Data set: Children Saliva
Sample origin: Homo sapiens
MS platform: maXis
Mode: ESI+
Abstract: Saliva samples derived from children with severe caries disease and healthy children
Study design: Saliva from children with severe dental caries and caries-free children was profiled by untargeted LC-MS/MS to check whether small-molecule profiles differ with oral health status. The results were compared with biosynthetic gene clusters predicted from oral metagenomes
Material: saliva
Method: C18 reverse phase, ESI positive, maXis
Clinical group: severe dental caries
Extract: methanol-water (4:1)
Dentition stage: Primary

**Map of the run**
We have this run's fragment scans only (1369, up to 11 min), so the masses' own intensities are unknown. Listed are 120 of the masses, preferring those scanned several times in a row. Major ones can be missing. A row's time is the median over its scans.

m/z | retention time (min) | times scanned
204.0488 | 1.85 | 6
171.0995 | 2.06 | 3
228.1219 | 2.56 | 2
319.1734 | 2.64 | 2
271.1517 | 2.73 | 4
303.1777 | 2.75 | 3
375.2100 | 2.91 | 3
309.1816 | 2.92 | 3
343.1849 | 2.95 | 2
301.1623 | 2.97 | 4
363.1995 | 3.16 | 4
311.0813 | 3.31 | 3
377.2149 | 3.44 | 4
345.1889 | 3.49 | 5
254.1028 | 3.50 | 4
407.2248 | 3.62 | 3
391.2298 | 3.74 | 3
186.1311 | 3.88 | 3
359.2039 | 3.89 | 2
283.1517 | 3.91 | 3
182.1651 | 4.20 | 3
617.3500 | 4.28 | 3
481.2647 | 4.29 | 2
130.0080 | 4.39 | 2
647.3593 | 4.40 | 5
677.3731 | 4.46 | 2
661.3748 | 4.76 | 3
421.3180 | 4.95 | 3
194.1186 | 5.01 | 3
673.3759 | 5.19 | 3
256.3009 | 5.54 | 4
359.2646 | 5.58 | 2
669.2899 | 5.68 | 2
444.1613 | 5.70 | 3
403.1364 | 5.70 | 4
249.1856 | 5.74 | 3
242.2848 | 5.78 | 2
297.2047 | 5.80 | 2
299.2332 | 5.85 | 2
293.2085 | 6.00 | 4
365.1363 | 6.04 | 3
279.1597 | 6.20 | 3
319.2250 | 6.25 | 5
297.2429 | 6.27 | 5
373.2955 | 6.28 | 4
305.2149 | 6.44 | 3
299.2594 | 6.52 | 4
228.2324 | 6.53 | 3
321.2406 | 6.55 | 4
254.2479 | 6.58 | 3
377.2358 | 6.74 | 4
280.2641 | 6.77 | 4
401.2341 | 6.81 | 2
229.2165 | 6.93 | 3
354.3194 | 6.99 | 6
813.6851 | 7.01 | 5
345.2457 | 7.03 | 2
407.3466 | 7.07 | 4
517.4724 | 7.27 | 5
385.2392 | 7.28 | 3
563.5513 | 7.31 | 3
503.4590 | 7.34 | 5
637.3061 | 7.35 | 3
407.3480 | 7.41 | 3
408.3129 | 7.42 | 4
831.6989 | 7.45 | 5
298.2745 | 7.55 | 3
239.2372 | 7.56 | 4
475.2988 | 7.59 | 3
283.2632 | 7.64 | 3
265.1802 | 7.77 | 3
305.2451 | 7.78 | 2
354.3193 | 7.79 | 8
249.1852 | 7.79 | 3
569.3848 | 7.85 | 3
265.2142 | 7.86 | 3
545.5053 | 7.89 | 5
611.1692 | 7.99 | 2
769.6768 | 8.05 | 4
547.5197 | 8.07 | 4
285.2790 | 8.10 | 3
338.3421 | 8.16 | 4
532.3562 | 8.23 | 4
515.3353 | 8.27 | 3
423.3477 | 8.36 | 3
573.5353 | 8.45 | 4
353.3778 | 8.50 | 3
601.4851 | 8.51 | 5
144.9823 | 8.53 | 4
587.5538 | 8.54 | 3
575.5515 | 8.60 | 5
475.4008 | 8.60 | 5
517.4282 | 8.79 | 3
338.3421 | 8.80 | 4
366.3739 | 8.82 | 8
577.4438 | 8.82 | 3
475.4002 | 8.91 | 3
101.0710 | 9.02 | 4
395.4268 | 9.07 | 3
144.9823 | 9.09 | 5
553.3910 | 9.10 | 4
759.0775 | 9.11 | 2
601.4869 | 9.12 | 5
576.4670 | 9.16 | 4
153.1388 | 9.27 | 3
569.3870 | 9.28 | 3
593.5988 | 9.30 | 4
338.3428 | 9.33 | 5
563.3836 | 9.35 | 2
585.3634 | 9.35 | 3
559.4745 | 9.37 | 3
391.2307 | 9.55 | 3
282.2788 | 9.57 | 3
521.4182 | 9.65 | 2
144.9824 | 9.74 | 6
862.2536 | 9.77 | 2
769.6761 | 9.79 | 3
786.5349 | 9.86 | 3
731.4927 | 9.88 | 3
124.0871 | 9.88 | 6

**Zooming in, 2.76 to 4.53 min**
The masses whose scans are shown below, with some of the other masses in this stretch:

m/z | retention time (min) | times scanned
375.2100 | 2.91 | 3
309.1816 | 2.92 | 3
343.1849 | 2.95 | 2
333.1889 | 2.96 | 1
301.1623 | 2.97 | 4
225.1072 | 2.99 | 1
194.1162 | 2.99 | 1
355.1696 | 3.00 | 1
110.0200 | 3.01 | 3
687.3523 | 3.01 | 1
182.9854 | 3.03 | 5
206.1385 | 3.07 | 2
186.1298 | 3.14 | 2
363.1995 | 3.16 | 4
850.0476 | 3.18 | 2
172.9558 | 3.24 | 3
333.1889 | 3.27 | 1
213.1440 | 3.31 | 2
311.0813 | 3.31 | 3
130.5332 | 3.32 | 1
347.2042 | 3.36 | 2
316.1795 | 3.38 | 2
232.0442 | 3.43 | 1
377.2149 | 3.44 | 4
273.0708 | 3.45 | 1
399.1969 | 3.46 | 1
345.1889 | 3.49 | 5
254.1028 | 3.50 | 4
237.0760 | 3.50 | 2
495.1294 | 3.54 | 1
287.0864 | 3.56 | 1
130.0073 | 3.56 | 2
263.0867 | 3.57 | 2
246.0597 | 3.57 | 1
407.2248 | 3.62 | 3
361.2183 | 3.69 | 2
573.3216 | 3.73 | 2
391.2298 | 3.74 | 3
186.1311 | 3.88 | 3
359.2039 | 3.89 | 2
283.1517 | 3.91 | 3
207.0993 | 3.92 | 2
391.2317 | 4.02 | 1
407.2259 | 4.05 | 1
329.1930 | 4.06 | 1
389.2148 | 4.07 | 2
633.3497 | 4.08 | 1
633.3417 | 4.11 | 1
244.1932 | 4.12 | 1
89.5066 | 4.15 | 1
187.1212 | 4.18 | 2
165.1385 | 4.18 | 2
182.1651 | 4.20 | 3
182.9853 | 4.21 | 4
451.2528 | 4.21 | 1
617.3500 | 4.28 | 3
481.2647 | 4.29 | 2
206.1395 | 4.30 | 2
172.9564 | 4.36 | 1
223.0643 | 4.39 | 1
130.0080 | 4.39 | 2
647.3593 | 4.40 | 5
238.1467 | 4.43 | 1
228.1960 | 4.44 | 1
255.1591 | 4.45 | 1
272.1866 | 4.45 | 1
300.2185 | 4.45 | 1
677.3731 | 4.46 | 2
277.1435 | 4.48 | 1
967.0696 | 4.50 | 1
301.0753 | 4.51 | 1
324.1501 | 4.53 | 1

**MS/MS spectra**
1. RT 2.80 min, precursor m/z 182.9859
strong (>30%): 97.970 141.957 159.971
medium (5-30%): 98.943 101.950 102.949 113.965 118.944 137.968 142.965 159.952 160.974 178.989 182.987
Reads as inorganic or metal-containing ion. Estimated probability 0.80.

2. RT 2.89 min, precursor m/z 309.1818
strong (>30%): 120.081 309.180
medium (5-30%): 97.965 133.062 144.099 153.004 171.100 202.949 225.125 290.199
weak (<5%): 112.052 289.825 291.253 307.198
[M+H]+ of C16H24N2O4; a weak lead is Bestatin, CC(C)CC(NC(=O)C(O)C(N)Cc1ccccc1)C(=O)O or something close to it. Estimated probability 0.65.
Structure candidates for C16H24N2O4 [M+H]+, most likely first: Bestatin, CC(C)CC(NC(=O)C(O)C(N)Cc1ccccc1)C(=O)O, p=0.43; not listed, p=0.57
Peak formulas, by exact mass: 120.081 = C8H10N+ (loss of C8H15NO4); 309.180 = C16H25N2O4+ precursor

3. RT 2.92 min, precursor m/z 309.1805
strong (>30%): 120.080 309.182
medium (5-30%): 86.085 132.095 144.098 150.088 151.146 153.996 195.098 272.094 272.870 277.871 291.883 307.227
[M+H]+ of C16H24N2O4; a weak lead is Bestatin, CC(C)CC(NC(=O)C(O)C(N)Cc1ccccc1)C(=O)O or something close to it. Estimated probability 0.65.
Structure candidates for C16H24N2O4 [M+H]+, most likely first: Bestatin, CC(C)CC(NC(=O)C(O)C(N)Cc1ccccc1)C(=O)O, p=0.43; CCCCC(NC(=O)C(O)C(N)Cc1ccccc1)C(=O)O, p=0.04; not listed, p=0.53
Peak formulas, by exact mass: 120.080 = C8H10N+ (loss of C8H15NO4); 309.182 = C16H25N2O4+ precursor

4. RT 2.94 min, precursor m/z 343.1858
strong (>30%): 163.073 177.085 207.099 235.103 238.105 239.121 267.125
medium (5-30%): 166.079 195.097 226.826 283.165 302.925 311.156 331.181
Precursor loses C2H4O2 to 283.165.

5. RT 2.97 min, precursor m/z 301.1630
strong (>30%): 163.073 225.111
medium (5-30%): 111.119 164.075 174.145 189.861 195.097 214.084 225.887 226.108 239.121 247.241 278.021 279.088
Likely formula C11H20N6O4 ([M+H]+, ion C11H21N6O4+). This scan alone may not settle the call. Estimated probability 0.75.
Structure candidates for C11H20N6O4 [M+H]+, most likely first: COCNc1nc(NC(C)=O)nc(N(COC)COC)n1, p=0.07; COCNc1nc(N(C)COC)nc(N(C=O)COC)n1, p=0.05; not listed, p=0.88
Peak formulas, by exact mass: 163.073 = C6H7N6+; 225.111 = C10H15N3O3+•

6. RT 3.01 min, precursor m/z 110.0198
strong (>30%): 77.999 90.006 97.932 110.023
Reads as inorganic or metal-containing ion. This scan alone may not settle the call. Estimated probability 0.73.

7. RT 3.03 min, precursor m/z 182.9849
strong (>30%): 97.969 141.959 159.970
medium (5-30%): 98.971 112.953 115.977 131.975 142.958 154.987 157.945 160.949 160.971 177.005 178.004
Reads as inorganic or metal-containing ion. Estimated probability 0.80.

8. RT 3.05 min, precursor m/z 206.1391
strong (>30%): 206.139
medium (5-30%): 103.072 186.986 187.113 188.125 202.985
Best ion formula, uncertain: C9H20NO4+.

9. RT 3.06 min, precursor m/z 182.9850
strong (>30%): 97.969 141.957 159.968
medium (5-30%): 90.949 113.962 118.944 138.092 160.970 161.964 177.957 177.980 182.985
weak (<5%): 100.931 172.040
Reads as inorganic or metal-containing ion. Estimated probability 0.80.

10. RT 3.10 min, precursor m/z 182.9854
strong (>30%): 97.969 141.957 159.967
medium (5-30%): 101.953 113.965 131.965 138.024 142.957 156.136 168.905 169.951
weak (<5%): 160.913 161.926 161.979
Reads as inorganic or metal-containing ion. Estimated probability 0.80.

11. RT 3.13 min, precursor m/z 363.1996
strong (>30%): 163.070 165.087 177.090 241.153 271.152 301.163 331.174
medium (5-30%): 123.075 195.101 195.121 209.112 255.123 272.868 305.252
Best ion formula, uncertain: C13H27N6O6+. Estimated probability 0.58.
Structure candidates for C13H26N6O6 [M+H]+, most likely first: COCN(COC)c1nc(N(CO)CO)nc(N(COC)COC)n1, p=0.38; not listed, p=0.62
Peak formulas, by exact mass: 241.153 = C10H19N5O2+•; 271.152 = C10H19N6O3+ (loss of C3H8O3); 301.163 = C11H21N6O4+ (loss of C2H6O2); 331.174 = C12H23N6O5+ (loss of CH4O)

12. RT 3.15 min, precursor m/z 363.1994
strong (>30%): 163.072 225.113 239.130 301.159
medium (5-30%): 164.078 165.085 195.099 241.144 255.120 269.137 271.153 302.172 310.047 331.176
Likely formula C13H26N6O6 ([M+H]+, ion C13H27N6O6+). Estimated probability 0.76.
Structure candidates for C13H26N6O6 [M+H]+, most likely first: COCN(CO)c1nc(N(CO)COC)nc(N(COC)COC)n1, p=0.51; COCN(COC)c1nc(N(CO)CO)nc(N(COC)COC)n1, p=0.08; not listed, p=0.41
Peak formulas, by exact mass: 163.072 = C6H7N6+; 195.099 = C7H11N6O+; 255.120 = C11H17N3O4+•

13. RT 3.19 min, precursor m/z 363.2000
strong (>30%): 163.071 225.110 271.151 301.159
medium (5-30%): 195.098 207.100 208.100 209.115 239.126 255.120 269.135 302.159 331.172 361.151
Likely formula C13H26N6O6 ([M+H]+, ion C13H27N6O6+). Estimated probability 0.77.
Structure candidates for C13H26N6O6 [M+H]+, most likely first: COCN(CO)c1nc(N(CO)COC)nc(N(COC)COC)n1, p=0.51; COCN(COC)c1nc(N(CO)CO)nc(N(COC)COC)n1, p=0.08; not listed, p=0.41
Peak formulas, by exact mass: 163.071 = C5H11N2O4+; 209.115 = C10H15N3O2+•; 225.110 = C10H15N3O3+•; 239.126 = C11H17N3O3+•; 255.120 = C11H17N3O4+•; 269.135 = C10H17N6O3+; 271.151 = C10H19N6O3+ (loss of C3H8O3); 331.172 = C12H23N6O5+ (loss of CH4O)

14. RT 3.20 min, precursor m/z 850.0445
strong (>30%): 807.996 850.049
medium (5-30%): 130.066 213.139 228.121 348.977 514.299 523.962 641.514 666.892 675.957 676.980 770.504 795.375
Precursor loses C3H6 to 807.996. Low-mass fragments fit 130.066 C9H8N+.

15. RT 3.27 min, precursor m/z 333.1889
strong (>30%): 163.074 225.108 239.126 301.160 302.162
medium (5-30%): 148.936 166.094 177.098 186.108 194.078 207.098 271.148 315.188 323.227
Likely formula C12H24N6O5 ([M+H]+, ion C12H25N6O5+). This scan alone may not settle the call. Estimated probability 0.83.
Structure candidates for C12H24N6O5 [M+H]+, most likely first: COCN(COC)c1nc(NCO)nc(N(COC)COC)n1, p=0.23; COCNc1nc(N(CO)COC)nc(N(COC)COC)n1, p=0.20; COCN(C)c1nc(N(CO)COC)nc(N(CO)COC)n1, p=0.08; not listed, p=0.49
Peak formulas, by exact mass: 177.098 = C5H13N4O3+ (loss of C7H12N2O2); 194.078 = C5H12N3O5+ (loss of C7H13N3); 207.098 = C7H15N2O5+ (loss of C5H10N4); 239.126 = C9H15N6O2+; 301.160 = C11H21N6O4+ (loss of CH4O)

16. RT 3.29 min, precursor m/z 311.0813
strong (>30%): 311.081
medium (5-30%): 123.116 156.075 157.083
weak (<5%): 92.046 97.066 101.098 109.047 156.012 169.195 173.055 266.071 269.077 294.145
Ion formula C12H15N4O4S+; adduct and structure open. This scan alone may not settle the call.

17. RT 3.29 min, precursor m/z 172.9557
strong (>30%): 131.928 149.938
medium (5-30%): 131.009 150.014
Best ion formula, uncertain: C8H3ClK+. Much of the strong signal is not assigned to this ion.

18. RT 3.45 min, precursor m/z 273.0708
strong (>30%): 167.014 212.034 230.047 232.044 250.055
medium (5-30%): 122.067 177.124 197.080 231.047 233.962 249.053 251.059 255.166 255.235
Ion formula C11H14FN2O3S+; adduct and structure open. Another ion of the same compound would help confirm this. Much of the strong signal is not assigned to this ion.

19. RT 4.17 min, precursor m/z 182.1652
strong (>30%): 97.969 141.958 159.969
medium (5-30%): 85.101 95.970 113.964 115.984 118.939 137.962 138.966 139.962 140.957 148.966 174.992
Best ion formula, uncertain: C10H20N3+. Another ion of the same compound would help confirm this. Much of the strong signal is not assigned to this ion.

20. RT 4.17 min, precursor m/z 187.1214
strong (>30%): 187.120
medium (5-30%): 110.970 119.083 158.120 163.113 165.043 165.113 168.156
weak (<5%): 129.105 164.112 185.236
Ion formula C10H16N2Na+; adduct and structure open. Another ion of the same compound would help confirm this.

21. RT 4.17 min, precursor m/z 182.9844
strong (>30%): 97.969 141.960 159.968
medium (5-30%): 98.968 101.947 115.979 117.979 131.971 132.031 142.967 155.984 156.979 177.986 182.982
Reads as inorganic or metal-containing ion. Estimated probability 0.80.

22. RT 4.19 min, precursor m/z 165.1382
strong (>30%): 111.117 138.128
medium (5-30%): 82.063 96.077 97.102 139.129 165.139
Likely formula C10H16N2 ([M+H]+, ion C10H17N2+). Estimated probability 0.85.
Structure candidates for C10H16N2 [M+H]+, most likely first: 2,5-diisocyano-2,4-dimethylhexane, [C-]#[N+]C(C)C(C)CC(C)(C)[N+]#[C-], p=0.08; 2,5-diisocyano-2,5-dimethylhexane, [C-]#[N+]C(C)(C)CCC(C)(C)[N+]#[C-], p=0.05; not listed, p=0.87
Peak formulas, by exact mass: 97.102 = C7H13+ (loss of C3H4N2); 111.117 = C8H15+ (loss of C2H2N2); 138.128 = C9H16N+ (loss of HCN); 165.139 = C10H17N2+ precursor

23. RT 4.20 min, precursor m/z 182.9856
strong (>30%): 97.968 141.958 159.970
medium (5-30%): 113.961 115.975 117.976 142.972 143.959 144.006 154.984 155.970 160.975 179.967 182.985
Reads as inorganic or metal-containing ion. Estimated probability 0.80.

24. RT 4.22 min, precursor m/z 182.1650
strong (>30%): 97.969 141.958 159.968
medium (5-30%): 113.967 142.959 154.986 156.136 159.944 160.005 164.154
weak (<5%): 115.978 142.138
Best ion formula, uncertain: C10H20N3+. Another ion of the same compound would help confirm this. Much of the strong signal is not assigned to this ion.

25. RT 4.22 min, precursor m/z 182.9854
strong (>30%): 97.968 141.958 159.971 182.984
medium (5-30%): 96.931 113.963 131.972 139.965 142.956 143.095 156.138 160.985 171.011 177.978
Reads as inorganic or metal-containing ion. Estimated probability 0.80.

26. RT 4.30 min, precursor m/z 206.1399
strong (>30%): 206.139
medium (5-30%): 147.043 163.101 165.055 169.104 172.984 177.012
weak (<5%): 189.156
Best ion formula, uncertain: C9H20NO4+. This scan alone may not settle the call.

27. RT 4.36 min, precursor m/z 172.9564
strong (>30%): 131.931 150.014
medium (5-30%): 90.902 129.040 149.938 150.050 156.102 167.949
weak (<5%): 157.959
Reads as inorganic or metal-containing ion. Estimated probability 0.80.

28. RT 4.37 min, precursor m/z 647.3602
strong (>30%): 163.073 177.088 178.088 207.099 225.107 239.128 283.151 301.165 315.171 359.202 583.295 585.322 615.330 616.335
Tentatively COCN(COC)c1nc(NCOCNc2nc(N(COC)COC)nc(N(COC)COC)n2)nc(N(COC)COC)n1 (C24H46N12O9, [M+H]+). This scan alone may not settle the call. Estimated probability 0.50.
Structure candidates for C24H46N12O9 [M+H]+, most likely first: COCN(COC)c1nc(NCOCNc2nc(N(COC)COC)nc(N(COC)COC)n2)nc(N(COC)COC)n1, p=0.50; not listed, p=0.50
Peak formulas, by exact mass: 163.073 = C6H7N6+; 207.099 = C8H11N6O+; 225.107 = C7H17N2O6+; 583.295 = C23H39N10O8+; 585.322 = C22H41N12O7+ (loss of C2H6O2); 615.330 = C23H43N12O8+ (loss of CH4O)

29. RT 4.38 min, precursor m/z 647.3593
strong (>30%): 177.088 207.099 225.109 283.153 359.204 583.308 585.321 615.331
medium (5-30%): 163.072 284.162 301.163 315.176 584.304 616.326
Likely formula C24H46N12O9 ([M+H]+, ion C24H47N12O9+). This scan alone may not settle the call. Estimated probability 0.87.
Structure candidates for C24H46N12O9 [M+H]+, most likely first: COCN(COC)c1nc(NCOCNc2nc(N(COC)COC)nc(N(COC)COC)n2)nc(N(COC)COC)n1, p=0.45; not listed, p=0.55
Peak formulas, by exact mass: 163.072 = C6H7N6+; 177.088 = C7H9N6+; 583.308 = C22H39N12O7+; 584.304 = C23H40N10O8+•; 585.321 = C22H41N12O7+ (loss of C2H6O2); 615.331 = C23H43N12O8+ (loss of CH4O)

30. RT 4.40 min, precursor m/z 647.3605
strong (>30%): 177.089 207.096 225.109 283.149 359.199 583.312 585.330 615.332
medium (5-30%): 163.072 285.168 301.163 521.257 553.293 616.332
Tentatively COCN(COC)c1nc(NCOCNc2nc(N(COC)COC)nc(N(COC)COC)n2)nc(N(COC)COC)n1 (C24H46N12O9, [M+H]+). This scan alone may not settle the call. Estimated probability 0.52.
Structure candidates for C24H46N12O9 [M+H]+, most likely first: COCN(COC)c1nc(NCOCNc2nc(N(COC)COC)nc(N(COC)COC)n2)nc(N(COC)COC)n1, p=0.52; not listed, p=0.48
Peak formulas, by exact mass: 207.096 = C7H15N2O5+; 553.293 = C21H37N12O6+; 585.330 = C23H43N11O7+•; 615.332 = C23H43N12O8+ (loss of CH4O)

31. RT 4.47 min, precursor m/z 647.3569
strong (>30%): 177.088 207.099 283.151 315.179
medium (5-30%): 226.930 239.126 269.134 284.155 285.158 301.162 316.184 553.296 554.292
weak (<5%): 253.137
Tentatively COCN(COC)c1nc(NCOCNc2nc(N(COC)COC)nc(N(COC)COC)n2)nc(N(COC)COC)n1 (C24H46N12O9, [M+H]+). Estimated probability 0.55.
Structure candidates for C24H46N12O9 [M+H]+, most likely first: COCN(COC)c1nc(NCOCNc2nc(N(COC)COC)nc(N(COC)COC)n2)nc(N(COC)COC)n1, p=0.55; not listed, p=0.45
Peak formulas, by exact mass: 177.088 = C7H9N6+; 553.296 = C21H37N12O6+

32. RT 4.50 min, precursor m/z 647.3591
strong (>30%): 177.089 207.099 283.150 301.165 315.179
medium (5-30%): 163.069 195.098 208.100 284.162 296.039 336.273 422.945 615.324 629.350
Tentatively COCN(COC)c1nc(NCOCNc2nc(N(COC)COC)nc(N(COC)COC)n2)nc(N(COC)COC)n1 (C24H46N12O9, [M+H]+). This scan alone may not settle the call. Estimated probability 0.52.
Structure candidates for C24H46N12O9 [M+H]+, most likely first: COCN(COC)c1nc(NCOCNc2nc(N(COC)COC)nc(N(COC)COC)n2)nc(N(COC)COC)n1, p=0.52; not listed, p=0.48
Peak formulas, by exact mass: 207.099 = C8H11N6O+; 208.100 = C14H12N2+•; 629.350 = C24H45N12O8+ (loss of H2O)

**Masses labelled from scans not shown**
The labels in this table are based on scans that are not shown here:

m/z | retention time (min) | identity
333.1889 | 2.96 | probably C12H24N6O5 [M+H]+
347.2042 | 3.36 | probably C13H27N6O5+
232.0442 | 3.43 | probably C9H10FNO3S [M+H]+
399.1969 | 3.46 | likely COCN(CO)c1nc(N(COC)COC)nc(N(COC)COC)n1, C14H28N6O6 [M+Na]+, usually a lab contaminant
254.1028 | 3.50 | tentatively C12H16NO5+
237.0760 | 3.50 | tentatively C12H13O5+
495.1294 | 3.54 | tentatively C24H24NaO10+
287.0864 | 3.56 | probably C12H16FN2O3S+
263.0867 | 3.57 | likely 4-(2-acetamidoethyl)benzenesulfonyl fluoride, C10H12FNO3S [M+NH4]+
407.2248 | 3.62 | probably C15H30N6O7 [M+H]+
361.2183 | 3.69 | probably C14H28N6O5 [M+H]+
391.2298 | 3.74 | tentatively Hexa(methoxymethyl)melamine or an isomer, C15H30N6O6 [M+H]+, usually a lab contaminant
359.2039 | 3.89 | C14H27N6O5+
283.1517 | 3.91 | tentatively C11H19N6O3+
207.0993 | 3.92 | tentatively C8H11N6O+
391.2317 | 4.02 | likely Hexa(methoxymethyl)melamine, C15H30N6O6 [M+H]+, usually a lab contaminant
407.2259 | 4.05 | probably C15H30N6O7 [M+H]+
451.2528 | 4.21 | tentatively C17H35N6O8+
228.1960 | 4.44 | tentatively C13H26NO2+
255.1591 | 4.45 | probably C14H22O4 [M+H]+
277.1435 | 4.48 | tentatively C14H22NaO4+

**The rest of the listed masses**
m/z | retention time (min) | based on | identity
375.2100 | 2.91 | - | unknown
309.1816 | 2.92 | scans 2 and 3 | tentatively Bestatin or an isomer, C16H24N2O4 [M+H]+
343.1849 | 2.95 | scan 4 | unknown
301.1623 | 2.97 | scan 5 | probably C11H20N6O4 [M+H]+
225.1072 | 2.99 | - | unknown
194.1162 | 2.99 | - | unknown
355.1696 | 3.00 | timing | probably [M+Na]+ of the molecule that gives 333.1889 (C12H24N6O5)
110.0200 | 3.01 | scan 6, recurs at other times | probably an inorganic or metal-containing ion (perhaps background, or a peak's tail)
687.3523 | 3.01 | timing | probably [2M+Na]+ of the molecule that gives 333.1889 (C12H24N6O5)
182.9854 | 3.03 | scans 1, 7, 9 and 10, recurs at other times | probably an inorganic or metal-containing ion (perhaps background, or a peak's tail)
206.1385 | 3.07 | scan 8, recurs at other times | tentatively C9H20NO4+ (perhaps background, or a peak's tail)
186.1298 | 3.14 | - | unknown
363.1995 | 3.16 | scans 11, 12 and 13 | probably C13H26N6O6 [M+H]+
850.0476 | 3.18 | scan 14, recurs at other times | unknown (perhaps background, or a peak's tail)
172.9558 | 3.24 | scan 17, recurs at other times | tentatively C8H3ClK+ (the spectrum may be mixed) (perhaps background, or a peak's tail)
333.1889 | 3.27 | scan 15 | probably C12H24N6O5 [M+H]+
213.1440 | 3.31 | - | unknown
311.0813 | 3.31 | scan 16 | probably C12H15N4O4S+
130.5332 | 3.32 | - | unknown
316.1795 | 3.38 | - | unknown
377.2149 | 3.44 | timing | probably [M+H]+ of the molecule that gives 399.1969 (likely COCN(CO)c1nc(N(COC)COC)nc(N(COC)COC)n1), usually a lab contaminant
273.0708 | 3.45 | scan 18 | probably C11H14FN2O3S+ (the spectrum may be mixed)
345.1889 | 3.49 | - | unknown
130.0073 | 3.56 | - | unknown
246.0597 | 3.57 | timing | probably [M+H]+ of the molecule that gives 263.0867 (likely 4-(2-acetamidoethyl)benzenesulfonyl fluoride)
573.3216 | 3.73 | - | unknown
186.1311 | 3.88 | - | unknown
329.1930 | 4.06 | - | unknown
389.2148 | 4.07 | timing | probably [M+H-H2O]+ of the molecule that gives 407.2259 (C15H30N6O7)
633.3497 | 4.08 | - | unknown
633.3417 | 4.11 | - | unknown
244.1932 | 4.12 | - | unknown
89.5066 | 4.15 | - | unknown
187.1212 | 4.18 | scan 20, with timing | probably [M+Na]+ of the molecule that gives 165.1385 (C10H16N2)
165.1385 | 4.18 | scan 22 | probably C10H16N2 [M+H]+
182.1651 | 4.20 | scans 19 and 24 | tentatively C10H20N3+ (the spectrum may be mixed)
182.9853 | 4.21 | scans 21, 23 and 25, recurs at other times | probably an inorganic or metal-containing ion (perhaps background, or a peak's tail)
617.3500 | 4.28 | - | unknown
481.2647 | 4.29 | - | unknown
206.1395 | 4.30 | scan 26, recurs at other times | tentatively C9H20NO4+ (perhaps background, or a peak's tail)
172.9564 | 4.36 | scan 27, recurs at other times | probably an inorganic or metal-containing ion (perhaps background, or a peak's tail)
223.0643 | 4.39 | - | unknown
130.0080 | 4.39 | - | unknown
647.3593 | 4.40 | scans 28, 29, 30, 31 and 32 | tentatively COCN(COC)c1nc(NCOCNc2nc(N(COC)COC)nc(N(COC)COC)n2)nc(N(COC)COC)n1, C24H46N12O9 [M+H]+, usually a lab contaminant
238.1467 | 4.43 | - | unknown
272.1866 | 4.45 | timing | probably [M+NH4]+ of the molecule that gives 255.1591 (C14H22O4)
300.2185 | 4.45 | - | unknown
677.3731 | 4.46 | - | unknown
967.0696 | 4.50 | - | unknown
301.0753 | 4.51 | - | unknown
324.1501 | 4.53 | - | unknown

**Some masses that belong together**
- At 2.96 min, 3 masses probably come from one molecule, C12H24N6O5: 333.1889 [M+H]+, 355.1696 [M+Na]+ and 687.3523 [2M+Na]+.
- At 3.46 min, 2 masses probably come from one molecule, likely COCN(CO)c1nc(N(COC)COC)nc(N(COC)COC)n1 (C14H28N6O6), usually a lab contaminant: 399.1969 [M+Na]+ and 377.2149 [M+H]+.
- At 3.57 min, 2 masses probably come from one molecule, likely 4-(2-acetamidoethyl)benzenesulfonyl fluoride (C10H12FNO3S): 263.0867 [M+NH4]+ and 246.0597 [M+H]+.
- At 4.05 min, 2 masses probably come from one molecule, C15H30N6O7: 407.2259 [M+H]+ and 389.2148 [M+H-H2O]+.
- At 4.18 min, 2 masses probably come from one molecule, C10H16N2: 165.1385 [M+H]+ and 187.1212 [M+Na]+.
- At 4.45 min, 2 masses probably come from one molecule, C14H22O4: 255.1591 [M+H]+ and 272.1866 [M+NH4]+.